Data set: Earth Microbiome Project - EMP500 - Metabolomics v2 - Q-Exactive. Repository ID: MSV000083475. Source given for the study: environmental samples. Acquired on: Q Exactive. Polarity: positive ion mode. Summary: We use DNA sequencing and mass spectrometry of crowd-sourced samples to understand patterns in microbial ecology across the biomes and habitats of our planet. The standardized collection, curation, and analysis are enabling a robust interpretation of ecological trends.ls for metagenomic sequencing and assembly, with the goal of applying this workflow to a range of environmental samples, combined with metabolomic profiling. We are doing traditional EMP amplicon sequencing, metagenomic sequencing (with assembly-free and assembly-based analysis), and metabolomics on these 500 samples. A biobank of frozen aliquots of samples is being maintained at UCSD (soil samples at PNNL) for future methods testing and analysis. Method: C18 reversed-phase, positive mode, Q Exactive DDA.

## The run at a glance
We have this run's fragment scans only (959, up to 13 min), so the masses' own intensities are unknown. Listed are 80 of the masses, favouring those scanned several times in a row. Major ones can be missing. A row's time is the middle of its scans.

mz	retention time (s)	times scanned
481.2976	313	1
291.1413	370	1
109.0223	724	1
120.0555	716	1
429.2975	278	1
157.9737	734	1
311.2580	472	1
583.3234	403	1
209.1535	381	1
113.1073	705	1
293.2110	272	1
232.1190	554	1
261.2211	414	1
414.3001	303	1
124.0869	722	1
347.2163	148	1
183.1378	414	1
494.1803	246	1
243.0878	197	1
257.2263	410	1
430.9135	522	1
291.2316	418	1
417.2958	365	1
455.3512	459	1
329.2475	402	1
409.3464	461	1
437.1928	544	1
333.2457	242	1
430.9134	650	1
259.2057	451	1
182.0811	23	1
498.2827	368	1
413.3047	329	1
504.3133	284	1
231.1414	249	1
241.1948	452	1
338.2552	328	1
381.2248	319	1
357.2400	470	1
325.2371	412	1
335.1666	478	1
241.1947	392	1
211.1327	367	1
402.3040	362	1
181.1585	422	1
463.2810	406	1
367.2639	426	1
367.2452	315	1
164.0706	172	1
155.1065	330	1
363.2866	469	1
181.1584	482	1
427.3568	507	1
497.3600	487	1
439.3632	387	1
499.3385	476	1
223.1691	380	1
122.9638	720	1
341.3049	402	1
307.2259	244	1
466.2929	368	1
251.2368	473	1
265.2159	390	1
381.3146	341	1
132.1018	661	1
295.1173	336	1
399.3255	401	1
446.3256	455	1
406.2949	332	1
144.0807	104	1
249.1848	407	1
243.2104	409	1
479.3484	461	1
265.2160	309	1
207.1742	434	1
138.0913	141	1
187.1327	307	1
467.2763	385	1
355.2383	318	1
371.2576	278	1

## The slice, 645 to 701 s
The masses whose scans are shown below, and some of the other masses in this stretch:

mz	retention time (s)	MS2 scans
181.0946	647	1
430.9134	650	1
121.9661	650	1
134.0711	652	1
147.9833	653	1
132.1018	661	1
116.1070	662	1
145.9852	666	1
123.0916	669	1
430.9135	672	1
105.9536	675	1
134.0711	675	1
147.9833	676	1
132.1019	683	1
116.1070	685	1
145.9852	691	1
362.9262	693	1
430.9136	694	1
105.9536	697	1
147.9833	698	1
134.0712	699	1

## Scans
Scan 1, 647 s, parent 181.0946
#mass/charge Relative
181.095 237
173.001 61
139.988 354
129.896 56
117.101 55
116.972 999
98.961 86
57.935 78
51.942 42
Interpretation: Ion formula C7H14N2NaO2+; adduct and structure open. This scan alone may not settle the call. Much of the strong signal is not assigned to this ion.

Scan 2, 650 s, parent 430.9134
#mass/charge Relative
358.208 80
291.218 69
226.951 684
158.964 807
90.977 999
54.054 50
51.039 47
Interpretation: Reads as salt cluster ion.

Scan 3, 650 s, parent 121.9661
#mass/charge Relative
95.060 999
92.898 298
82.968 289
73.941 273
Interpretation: Reads as inorganic or metal-containing ion.

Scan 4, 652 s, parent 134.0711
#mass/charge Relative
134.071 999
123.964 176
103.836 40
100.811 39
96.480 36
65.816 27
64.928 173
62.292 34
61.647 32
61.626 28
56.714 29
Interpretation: Ion formula C7H8N3+; adduct and structure open.

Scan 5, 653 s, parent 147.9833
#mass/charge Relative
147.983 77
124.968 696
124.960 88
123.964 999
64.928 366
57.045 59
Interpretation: Reads as inorganic or metal-containing ion.

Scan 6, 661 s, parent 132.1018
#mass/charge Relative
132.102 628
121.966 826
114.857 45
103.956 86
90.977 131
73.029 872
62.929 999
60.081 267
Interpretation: Likely formula C6H14NO2 ([M]+, ion C6H14NO2+). Much of the strong signal is not assigned to this ion.

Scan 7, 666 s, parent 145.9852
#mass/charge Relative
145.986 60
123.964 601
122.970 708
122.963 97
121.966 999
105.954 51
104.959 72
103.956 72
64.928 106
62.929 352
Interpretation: Reads as inorganic or metal-containing ion.

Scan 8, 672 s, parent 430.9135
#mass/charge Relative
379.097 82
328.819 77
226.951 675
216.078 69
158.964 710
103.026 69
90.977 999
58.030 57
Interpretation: Reads as salt cluster ion.

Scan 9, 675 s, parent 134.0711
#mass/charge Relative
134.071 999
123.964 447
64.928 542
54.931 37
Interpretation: Ion formula C7H8N3+; adduct and structure open. This scan alone may not settle the call.

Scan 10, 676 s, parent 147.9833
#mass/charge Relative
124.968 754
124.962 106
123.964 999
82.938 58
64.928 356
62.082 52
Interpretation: Reads as inorganic or metal-containing ion.

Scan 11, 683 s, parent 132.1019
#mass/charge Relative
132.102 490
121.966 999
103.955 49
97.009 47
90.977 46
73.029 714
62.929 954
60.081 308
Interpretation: Likely formula C6H14NO2 ([M]+, ion C6H14NO2+). Much of the strong signal is not assigned to this ion.

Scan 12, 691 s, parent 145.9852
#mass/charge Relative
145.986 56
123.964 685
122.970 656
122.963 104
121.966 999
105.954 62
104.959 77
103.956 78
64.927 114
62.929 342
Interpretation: Reads as inorganic or metal-containing ion.

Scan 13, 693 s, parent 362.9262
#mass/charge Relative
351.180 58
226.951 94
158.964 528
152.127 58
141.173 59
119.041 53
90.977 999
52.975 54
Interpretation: Reads as salt cluster ion.

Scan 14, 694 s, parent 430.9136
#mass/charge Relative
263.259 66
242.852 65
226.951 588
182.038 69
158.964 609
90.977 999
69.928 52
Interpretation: Reads as salt cluster ion.

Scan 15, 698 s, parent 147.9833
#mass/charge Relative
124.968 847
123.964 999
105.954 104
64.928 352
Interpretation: Reads as inorganic or metal-containing ion.

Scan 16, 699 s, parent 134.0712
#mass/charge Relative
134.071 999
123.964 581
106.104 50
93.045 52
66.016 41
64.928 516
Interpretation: Ion formula C7H8N3+; adduct and structure open. This scan alone may not settle the call. Much of the strong signal is not assigned to this ion.

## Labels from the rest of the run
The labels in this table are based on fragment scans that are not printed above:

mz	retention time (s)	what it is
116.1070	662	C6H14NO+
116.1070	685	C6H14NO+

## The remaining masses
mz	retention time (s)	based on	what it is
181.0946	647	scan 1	probably C7H14N2NaO2+ (the spectrum may be mixed)
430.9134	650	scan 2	probably a salt cluster ion
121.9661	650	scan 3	probably an inorganic or metal-containing ion
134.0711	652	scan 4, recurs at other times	probably C7H8N3+ (perhaps background, or a peak's tail)
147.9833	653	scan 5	probably an inorganic or metal-containing ion
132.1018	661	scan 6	probably C6H14NO2 [M]+ (the spectrum may be mixed)
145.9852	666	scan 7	probably an inorganic or metal-containing ion
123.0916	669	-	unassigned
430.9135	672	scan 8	probably a salt cluster ion
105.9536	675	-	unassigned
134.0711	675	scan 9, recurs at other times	probably C7H8N3+ (perhaps background, or a peak's tail)
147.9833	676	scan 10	probably an inorganic or metal-containing ion
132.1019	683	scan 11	probably C6H14NO2 [M]+ (the spectrum may be mixed)
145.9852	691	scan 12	probably an inorganic or metal-containing ion
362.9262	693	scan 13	probably a salt cluster ion
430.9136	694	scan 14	probably a salt cluster ion
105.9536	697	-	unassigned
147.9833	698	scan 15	probably an inorganic or metal-containing ion
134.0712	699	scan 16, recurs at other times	probably C7H8N3+ (the spectrum may be mixed) (perhaps background, or a peak's tail)